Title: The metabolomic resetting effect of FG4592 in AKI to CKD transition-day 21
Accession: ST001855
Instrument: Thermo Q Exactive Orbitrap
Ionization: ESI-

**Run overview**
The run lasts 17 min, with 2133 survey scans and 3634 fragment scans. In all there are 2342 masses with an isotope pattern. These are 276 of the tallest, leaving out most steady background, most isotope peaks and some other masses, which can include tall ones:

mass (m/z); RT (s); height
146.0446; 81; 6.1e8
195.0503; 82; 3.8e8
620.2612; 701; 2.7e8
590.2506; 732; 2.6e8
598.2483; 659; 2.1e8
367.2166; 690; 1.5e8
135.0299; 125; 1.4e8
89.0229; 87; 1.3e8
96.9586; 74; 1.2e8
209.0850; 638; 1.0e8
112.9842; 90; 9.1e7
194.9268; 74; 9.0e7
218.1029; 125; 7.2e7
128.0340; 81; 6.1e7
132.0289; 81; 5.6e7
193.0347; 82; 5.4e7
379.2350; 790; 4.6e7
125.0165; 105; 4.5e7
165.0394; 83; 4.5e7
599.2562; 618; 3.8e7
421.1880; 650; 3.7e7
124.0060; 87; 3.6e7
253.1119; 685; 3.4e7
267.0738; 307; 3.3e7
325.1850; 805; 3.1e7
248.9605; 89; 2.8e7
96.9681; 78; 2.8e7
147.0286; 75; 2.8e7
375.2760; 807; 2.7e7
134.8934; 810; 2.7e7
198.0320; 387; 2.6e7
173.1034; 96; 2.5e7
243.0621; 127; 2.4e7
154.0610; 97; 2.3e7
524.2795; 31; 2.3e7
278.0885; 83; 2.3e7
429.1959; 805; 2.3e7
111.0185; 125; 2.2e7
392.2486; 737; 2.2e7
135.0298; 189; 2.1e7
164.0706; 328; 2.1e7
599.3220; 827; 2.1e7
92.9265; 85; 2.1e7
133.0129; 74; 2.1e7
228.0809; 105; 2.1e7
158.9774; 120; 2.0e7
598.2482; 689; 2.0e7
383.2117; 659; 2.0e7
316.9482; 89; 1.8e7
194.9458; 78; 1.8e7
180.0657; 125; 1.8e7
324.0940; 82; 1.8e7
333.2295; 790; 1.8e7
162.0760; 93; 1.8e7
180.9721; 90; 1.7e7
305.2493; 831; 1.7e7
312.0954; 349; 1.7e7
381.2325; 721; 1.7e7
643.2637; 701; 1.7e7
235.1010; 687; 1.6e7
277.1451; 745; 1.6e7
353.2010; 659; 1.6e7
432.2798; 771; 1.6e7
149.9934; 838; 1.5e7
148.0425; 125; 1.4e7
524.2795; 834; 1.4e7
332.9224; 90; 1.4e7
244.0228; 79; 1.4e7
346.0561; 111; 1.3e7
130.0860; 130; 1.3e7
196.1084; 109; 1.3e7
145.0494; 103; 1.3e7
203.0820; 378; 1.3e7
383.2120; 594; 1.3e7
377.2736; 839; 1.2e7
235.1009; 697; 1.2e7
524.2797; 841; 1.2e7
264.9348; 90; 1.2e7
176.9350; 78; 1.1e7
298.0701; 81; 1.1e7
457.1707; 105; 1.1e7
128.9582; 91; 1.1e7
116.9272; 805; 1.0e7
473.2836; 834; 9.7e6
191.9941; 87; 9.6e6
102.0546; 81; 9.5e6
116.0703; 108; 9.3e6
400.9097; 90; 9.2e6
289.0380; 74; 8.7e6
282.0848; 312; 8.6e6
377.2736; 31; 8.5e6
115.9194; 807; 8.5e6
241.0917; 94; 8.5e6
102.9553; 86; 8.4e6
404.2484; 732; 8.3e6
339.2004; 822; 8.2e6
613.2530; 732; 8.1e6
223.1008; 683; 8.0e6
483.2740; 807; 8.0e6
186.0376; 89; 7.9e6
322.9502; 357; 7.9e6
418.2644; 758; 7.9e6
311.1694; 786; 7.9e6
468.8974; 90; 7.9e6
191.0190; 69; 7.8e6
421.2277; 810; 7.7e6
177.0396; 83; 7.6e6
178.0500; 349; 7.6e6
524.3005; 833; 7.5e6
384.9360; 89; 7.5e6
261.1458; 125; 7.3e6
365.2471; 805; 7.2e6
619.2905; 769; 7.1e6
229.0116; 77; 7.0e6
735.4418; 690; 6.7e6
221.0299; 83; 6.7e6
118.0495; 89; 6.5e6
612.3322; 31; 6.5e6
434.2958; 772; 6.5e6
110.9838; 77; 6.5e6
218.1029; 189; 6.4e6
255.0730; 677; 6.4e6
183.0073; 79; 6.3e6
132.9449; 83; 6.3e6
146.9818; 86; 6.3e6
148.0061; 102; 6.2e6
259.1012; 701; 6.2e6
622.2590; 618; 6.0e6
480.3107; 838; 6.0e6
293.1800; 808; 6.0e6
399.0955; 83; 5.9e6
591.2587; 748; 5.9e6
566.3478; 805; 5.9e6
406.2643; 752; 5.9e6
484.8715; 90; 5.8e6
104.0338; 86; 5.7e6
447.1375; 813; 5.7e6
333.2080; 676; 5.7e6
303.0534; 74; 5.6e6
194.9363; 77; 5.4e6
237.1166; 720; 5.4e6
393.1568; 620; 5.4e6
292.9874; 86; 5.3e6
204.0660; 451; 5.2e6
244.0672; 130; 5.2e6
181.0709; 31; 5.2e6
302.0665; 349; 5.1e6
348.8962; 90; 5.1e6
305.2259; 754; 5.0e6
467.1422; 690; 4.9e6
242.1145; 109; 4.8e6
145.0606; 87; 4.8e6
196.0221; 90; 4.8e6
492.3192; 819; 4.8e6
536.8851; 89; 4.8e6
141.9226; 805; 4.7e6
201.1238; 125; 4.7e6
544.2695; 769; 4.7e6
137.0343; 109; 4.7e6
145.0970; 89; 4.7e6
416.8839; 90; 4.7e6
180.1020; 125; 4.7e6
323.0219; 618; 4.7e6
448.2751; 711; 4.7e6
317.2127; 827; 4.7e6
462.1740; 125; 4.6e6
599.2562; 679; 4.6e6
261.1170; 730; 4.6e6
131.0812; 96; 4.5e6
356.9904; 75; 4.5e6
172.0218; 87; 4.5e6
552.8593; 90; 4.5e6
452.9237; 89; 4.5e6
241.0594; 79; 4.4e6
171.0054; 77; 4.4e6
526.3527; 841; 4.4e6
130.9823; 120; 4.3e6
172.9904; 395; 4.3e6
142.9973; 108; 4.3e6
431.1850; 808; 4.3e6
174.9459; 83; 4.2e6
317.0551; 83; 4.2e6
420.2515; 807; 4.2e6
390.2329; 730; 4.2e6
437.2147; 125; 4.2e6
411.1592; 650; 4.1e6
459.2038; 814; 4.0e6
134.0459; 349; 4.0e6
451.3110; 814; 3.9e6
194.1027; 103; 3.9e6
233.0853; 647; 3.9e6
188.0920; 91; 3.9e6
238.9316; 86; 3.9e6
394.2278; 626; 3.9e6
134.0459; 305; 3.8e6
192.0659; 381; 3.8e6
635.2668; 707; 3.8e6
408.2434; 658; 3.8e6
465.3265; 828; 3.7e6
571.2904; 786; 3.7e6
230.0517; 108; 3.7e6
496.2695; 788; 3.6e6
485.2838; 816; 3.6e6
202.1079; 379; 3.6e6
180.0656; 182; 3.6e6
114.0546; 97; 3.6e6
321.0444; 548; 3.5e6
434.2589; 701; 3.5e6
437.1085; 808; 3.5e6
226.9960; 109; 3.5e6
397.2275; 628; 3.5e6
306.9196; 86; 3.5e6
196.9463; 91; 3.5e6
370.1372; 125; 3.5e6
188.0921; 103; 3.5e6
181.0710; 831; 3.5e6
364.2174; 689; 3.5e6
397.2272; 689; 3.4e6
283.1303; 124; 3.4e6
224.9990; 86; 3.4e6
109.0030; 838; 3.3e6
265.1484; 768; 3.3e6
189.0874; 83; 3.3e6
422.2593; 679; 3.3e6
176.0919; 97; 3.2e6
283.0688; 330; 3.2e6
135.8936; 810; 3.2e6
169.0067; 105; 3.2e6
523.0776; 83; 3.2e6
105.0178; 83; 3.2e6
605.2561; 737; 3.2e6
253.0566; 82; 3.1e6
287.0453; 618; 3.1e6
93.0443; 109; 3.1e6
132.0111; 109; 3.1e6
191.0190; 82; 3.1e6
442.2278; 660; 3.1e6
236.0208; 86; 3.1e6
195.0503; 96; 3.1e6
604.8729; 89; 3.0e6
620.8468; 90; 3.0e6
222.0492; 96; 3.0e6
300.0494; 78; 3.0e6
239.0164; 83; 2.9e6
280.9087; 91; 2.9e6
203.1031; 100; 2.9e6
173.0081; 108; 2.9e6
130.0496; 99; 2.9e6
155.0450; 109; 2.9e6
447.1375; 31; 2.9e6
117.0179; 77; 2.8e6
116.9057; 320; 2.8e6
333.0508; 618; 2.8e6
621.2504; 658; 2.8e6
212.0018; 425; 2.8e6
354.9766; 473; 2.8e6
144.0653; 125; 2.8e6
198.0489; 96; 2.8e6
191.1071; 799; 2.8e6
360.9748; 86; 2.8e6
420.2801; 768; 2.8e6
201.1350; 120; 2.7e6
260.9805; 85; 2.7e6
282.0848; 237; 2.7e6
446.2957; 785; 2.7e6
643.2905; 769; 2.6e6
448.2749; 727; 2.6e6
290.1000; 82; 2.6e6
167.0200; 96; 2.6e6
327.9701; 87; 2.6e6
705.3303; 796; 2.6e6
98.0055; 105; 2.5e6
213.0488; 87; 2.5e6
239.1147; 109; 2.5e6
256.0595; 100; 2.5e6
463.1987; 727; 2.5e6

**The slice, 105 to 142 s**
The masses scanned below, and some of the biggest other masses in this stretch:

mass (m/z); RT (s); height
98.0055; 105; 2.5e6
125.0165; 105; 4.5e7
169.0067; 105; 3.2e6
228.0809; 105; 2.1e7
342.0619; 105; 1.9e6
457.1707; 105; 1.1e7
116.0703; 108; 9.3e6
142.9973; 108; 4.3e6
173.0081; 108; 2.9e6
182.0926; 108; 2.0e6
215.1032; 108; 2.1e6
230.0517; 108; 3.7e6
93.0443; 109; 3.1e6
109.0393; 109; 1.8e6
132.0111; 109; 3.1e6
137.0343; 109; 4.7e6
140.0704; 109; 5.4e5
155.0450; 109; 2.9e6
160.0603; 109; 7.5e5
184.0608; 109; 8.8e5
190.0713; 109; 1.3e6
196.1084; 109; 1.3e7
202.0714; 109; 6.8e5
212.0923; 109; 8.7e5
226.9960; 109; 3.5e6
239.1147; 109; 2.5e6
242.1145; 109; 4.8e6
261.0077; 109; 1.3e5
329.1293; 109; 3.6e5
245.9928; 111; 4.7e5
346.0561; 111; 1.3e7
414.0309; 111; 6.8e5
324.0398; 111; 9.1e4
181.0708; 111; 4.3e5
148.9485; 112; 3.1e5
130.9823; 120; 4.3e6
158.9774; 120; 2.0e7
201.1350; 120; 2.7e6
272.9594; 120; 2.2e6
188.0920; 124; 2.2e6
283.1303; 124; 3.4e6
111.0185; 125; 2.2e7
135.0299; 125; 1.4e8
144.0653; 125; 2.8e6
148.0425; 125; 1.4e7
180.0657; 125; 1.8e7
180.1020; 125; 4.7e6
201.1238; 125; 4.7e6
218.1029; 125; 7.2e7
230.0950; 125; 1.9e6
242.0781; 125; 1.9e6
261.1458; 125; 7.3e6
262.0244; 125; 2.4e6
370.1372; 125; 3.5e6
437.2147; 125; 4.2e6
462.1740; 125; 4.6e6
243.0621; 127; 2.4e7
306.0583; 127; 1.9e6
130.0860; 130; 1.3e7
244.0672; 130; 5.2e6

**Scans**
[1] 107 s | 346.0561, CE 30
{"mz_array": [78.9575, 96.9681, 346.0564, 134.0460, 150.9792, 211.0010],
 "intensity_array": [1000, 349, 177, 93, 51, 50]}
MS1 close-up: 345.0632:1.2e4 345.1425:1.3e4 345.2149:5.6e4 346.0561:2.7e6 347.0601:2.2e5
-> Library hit: adenosine 5'-monophosphate; C10H14N5O7P; [M-H]-; Nc1ncnc2c1ncn2C1OC(COP(=O)(O)O)C(O)C1O. Alternative with the same formula: 3'-AMP (Nc1ncnc2c1ncn2C1OC(CO)C(OP(=O)(O)O)C1O).

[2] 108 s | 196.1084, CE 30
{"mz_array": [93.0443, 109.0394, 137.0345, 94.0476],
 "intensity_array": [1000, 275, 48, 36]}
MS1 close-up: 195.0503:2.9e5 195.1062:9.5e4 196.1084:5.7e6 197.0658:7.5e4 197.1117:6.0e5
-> C9H14N3O2-; most likely C9H15N3O2 as [M-H]-. No structure assigned.
Candidates for C9H15N3O2 [M-H]-, with the chance of each: Hercynine, C[N+](C)(C)C(Cc1cnc[nH]1)C(=O)[O-] (0.49) | none of these (0.51)

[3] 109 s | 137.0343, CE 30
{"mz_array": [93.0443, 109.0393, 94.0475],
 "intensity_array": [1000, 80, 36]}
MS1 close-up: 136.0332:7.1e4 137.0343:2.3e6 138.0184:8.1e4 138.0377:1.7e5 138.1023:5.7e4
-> C6H5N2O2-; most likely C6H6N2O2 as [M-H]-. No structure assigned.
Candidates for C6H6N2O2 [M-H]-, with the chance of each: 2-aminonicotinic acid, Nc1ncccc1C(=O)O (0.33) | 4-aminonicotinic acid, Nc1ccncc1C(=O)O (0.06) | none of these (0.61)

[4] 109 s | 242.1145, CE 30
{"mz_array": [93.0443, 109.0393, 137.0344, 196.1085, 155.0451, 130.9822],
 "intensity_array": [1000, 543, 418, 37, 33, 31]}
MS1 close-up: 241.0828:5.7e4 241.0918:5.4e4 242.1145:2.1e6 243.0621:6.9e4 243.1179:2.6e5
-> Appears at about the same time as scan 2, and together they fit one molecule, C9H15N3O2, as [M-H]- there and [M+HCOO]- here. The ion is then C10H16N3O4-.

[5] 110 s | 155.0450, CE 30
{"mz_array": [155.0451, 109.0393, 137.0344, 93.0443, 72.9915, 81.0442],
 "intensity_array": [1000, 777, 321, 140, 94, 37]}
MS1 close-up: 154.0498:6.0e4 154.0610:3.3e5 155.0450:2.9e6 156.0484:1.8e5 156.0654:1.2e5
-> Composition C6H7N2O3-; not identified further. Likely class: Azoles.

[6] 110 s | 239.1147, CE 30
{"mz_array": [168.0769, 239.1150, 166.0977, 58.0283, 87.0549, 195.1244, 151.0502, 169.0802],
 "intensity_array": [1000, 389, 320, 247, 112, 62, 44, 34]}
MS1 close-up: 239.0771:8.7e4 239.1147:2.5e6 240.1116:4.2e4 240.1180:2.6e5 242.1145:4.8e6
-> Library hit: Anserine; C10H16N4O3; [M-H]-; Cn1cncc1CC(NC(=O)CCN)C(=O)O. A positional isomer or stereoisomer could give the same spectrum. Compound class: Organic acids and derivatives > Peptidomimetics.

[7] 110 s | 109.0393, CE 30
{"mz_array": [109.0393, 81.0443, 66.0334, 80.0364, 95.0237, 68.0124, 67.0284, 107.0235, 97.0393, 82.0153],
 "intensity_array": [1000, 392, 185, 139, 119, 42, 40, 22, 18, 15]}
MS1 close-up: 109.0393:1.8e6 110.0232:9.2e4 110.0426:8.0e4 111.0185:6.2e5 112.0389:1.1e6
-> Elutes with scan 2, which has this ion among its fragments, so it may be a piece formed before the scan. Going by this scan only: Best ion formula, uncertain: C5H5N2O-. Another ion of the same compound would help confirm this.

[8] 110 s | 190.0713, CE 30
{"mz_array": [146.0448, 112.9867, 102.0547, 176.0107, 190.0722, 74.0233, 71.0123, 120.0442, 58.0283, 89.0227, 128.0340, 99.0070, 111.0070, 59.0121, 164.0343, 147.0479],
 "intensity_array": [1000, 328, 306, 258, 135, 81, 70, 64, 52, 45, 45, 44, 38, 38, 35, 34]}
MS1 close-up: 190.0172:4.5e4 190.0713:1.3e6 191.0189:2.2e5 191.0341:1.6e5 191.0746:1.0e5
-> Composition C7H12NO5-; not identified further. Likely class: Carboxylic acids and derivatives.

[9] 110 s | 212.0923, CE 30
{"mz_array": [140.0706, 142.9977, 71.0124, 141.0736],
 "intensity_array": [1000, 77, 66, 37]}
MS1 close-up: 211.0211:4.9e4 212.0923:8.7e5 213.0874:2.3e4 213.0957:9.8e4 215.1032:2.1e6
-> Best ion formula, uncertain: C10H14NO4-.

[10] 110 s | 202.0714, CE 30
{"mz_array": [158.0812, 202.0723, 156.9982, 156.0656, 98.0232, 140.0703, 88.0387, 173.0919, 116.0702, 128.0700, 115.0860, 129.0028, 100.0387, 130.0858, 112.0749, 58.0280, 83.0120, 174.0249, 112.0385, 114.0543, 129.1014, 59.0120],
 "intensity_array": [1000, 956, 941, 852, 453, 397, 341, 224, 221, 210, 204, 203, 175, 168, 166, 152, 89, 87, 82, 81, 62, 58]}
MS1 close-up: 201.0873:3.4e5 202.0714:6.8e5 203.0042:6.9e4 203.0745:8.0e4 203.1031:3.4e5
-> Neutral losses: CO2 to 158.0812, CH2O2 to 156.0656, C2H2O3 to 128.0700, C3H2O3 to 116.0702. By mass alone: 116.0702 C5H10NO2-, 88.0387 C3H6NO2-, 59.0120 C2H3O2-, 58.0280 C2H4NO-.

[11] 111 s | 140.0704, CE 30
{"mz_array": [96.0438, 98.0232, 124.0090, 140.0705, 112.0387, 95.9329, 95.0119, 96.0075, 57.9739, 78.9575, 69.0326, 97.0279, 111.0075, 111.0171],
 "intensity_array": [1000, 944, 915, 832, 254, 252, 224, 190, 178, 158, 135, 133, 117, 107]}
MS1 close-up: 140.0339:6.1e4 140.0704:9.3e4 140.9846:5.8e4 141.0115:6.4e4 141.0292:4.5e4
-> Elutes with scan 9, whose fragments include this mass, so it may be a piece broken off in the ion source. From this scan alone: Neutral losses: C2H4 to 112.0387, C3H6 to 98.0232, C2H7N to 95.0119. Best ion formula, uncertain: C7H10NO2-. May be an in-source fragment.

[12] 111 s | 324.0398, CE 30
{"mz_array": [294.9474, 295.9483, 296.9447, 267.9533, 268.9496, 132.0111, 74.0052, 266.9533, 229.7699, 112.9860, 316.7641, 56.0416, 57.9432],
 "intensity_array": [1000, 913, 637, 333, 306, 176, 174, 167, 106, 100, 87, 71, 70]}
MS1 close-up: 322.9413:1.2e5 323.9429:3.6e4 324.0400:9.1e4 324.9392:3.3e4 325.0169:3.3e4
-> Likely inorganic or metal-containing ion.

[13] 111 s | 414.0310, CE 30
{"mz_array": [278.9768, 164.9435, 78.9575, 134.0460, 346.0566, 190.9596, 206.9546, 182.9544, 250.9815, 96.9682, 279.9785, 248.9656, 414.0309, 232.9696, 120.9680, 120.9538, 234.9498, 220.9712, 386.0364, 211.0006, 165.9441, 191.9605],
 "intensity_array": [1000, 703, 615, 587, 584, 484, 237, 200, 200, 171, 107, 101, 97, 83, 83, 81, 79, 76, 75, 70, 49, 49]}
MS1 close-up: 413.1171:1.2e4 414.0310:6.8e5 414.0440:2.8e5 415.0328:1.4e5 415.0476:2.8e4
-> Likely inorganic or metal-containing ion.

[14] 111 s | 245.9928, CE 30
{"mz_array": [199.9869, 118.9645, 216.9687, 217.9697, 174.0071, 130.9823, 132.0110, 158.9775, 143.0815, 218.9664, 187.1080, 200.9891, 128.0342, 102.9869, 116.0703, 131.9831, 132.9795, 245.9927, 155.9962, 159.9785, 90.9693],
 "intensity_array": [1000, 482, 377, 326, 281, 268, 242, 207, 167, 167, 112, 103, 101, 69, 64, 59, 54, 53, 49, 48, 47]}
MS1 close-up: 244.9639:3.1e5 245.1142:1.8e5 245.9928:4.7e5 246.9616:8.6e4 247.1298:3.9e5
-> Neutral losses: CH2O2 to 199.9869.

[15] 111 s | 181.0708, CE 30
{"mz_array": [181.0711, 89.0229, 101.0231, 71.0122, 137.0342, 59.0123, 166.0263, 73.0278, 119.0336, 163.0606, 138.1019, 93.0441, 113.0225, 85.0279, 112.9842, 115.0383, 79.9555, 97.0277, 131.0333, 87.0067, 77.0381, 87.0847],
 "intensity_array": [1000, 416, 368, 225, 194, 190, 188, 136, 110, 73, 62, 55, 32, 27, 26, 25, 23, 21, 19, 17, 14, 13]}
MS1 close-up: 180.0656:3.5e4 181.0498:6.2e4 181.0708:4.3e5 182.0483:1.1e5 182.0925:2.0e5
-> C6H14O6, [M-H]-: Mannitol or an isomer (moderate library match). OCC(O)C(O)C(O)C(O)CO. Belongs to Organic oxygen compounds > Organooxygen compounds.

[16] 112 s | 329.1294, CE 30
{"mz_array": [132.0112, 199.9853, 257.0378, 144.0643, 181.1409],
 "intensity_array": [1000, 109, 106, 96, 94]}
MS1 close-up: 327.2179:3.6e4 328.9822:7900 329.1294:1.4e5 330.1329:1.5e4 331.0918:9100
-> Best ion formula, uncertain: C12H22N2NaO7-. Another ion of the same compound would help confirm this. Some main peaks are unassigned, so the spectrum may be mixed.

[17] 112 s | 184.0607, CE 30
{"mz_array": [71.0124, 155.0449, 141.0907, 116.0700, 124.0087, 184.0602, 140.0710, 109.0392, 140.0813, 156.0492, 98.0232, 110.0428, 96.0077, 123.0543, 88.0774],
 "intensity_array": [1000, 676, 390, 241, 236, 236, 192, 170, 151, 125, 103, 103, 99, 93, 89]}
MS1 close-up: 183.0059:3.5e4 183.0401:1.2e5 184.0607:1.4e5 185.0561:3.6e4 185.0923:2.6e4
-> Neutral losses: CO2 to 140.0710. Best ion formula, uncertain: C8H10NO4-.

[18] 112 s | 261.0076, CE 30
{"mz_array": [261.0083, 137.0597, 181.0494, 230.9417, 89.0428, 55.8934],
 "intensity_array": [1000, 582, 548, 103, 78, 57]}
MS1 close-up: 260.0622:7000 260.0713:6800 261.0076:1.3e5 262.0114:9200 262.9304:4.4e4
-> Neutral losses: SO3 to 181.0494. Candidate ion formulas, none certain: C9H9O7S-, score 0.25.

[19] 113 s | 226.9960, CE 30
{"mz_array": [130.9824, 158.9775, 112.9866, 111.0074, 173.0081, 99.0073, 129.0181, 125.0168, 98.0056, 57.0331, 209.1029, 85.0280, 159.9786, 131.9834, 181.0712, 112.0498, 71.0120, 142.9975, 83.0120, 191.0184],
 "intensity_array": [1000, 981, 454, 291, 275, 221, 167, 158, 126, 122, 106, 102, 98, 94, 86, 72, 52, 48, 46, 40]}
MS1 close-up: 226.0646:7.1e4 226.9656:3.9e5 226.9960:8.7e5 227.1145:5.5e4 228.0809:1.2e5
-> Best ion formula, uncertain: C6H8ClO7-. A better scan would help confirm this. Some main peaks are unassigned, so the spectrum may be mixed.

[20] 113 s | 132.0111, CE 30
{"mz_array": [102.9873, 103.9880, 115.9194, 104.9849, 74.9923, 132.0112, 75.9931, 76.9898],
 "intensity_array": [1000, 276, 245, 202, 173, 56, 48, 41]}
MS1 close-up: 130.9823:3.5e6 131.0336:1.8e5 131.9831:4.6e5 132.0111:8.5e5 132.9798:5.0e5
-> Best ion formula, uncertain: C4H6NO2S-. A better scan would help confirm this.

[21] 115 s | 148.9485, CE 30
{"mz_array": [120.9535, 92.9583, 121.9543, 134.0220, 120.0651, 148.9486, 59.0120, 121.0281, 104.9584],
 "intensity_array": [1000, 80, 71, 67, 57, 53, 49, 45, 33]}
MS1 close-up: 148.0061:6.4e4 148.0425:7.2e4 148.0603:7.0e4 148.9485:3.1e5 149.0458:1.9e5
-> Likely inorganic or metal-containing ion.

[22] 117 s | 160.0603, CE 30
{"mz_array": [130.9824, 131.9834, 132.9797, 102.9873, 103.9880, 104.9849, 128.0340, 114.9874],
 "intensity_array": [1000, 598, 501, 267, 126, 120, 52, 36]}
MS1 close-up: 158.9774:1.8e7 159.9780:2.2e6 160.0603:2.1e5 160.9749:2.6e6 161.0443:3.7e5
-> Composition C6H10NO4-; not identified further. A better scan would help confirm this. Some main peaks are unassigned, so the spectrum may be mixed. The spectrum may be mixed.

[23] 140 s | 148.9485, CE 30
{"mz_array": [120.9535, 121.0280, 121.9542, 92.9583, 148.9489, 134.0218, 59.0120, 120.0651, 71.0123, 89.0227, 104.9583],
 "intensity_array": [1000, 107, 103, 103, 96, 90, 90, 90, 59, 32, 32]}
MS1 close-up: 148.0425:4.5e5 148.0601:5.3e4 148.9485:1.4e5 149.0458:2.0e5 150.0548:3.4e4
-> Likely inorganic or metal-containing ion. The spectrum may be mixed.

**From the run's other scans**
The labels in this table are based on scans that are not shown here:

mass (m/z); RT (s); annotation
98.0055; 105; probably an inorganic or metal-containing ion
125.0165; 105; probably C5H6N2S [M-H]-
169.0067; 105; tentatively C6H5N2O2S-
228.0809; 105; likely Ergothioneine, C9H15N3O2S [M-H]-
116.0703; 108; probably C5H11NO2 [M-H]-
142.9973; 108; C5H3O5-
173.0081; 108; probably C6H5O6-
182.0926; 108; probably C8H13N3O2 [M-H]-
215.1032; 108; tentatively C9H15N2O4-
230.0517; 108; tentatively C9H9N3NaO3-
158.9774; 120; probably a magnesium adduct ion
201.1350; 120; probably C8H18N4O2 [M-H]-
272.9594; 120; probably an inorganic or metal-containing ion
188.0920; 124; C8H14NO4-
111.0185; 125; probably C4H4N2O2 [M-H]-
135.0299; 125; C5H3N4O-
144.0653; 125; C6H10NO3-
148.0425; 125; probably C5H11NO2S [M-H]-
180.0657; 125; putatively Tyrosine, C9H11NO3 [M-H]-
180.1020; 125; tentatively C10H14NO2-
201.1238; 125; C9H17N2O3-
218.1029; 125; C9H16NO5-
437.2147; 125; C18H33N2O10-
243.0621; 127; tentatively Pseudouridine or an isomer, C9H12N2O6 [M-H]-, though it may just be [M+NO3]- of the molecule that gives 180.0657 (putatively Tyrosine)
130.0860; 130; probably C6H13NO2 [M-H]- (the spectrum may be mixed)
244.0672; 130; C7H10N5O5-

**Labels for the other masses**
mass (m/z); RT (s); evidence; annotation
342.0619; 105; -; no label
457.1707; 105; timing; probably [2M-H]- of the molecule that gives 228.0809 (likely Ergothioneine)
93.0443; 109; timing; probably an in-source fragment of the molecule that gives 196.1084 (C9H15N3O2)
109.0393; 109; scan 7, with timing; C5H5N2O-, probably an in-source fragment of the molecule that gives 196.1084 (C9H15N3O2)
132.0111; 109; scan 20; tentatively C4H6NO2S-
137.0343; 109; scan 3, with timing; C6H5N2O2-, probably an in-source fragment of the molecule that gives 155.0450 (C6H7N2O3-)
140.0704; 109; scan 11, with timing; C7H10NO2-, probably an in-source fragment of the molecule that gives 212.0923 (tentatively C10H14NO4-)
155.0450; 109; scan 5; C6H7N2O3-
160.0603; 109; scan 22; probably C6H10NO4- (the spectrum may be mixed)
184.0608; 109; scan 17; tentatively C8H10NO4-
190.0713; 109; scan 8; C7H12NO5-
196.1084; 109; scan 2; probably C9H15N3O2 [M-H]-
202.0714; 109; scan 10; no label
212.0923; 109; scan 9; tentatively C10H14NO4-
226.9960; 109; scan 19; tentatively C6H8ClO7- (the spectrum may be mixed)
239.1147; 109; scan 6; putatively Anserine, C10H16N4O3 [M-H]-
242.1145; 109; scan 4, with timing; probably [M+HCOO]- of the molecule that gives 196.1084 (C9H15N3O2)
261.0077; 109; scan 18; no label
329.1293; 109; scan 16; tentatively C12H22N2NaO7- (the spectrum may be mixed)
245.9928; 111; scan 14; no label
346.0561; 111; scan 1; putatively adenosine 5'-monophosphate or an isomer, C10H14N5O7P [M-H]-
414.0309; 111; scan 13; probably an inorganic or metal-containing ion
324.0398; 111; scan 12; probably an inorganic or metal-containing ion
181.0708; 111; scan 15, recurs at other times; tentatively Mannitol or an isomer, C6H14O6 [M-H]- (perhaps background, or a peak's tail)
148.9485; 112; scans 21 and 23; probably an inorganic or metal-containing ion
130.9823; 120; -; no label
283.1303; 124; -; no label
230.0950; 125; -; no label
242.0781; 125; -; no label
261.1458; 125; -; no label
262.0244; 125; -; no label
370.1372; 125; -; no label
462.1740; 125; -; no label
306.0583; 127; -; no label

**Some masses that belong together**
- At 105 s, 2 masses probably come from one molecule, likely Ergothioneine (C9H15N3O2S): 228.0809 [M-H]- and 457.1707 [2M-H]-.
- At 109 s, 4 masses probably come from one molecule, C9H15N3O2: 196.1084 [M-H]-, 242.1145 [M+HCOO]-, 93.0443 fragment and 109.0393 fragment.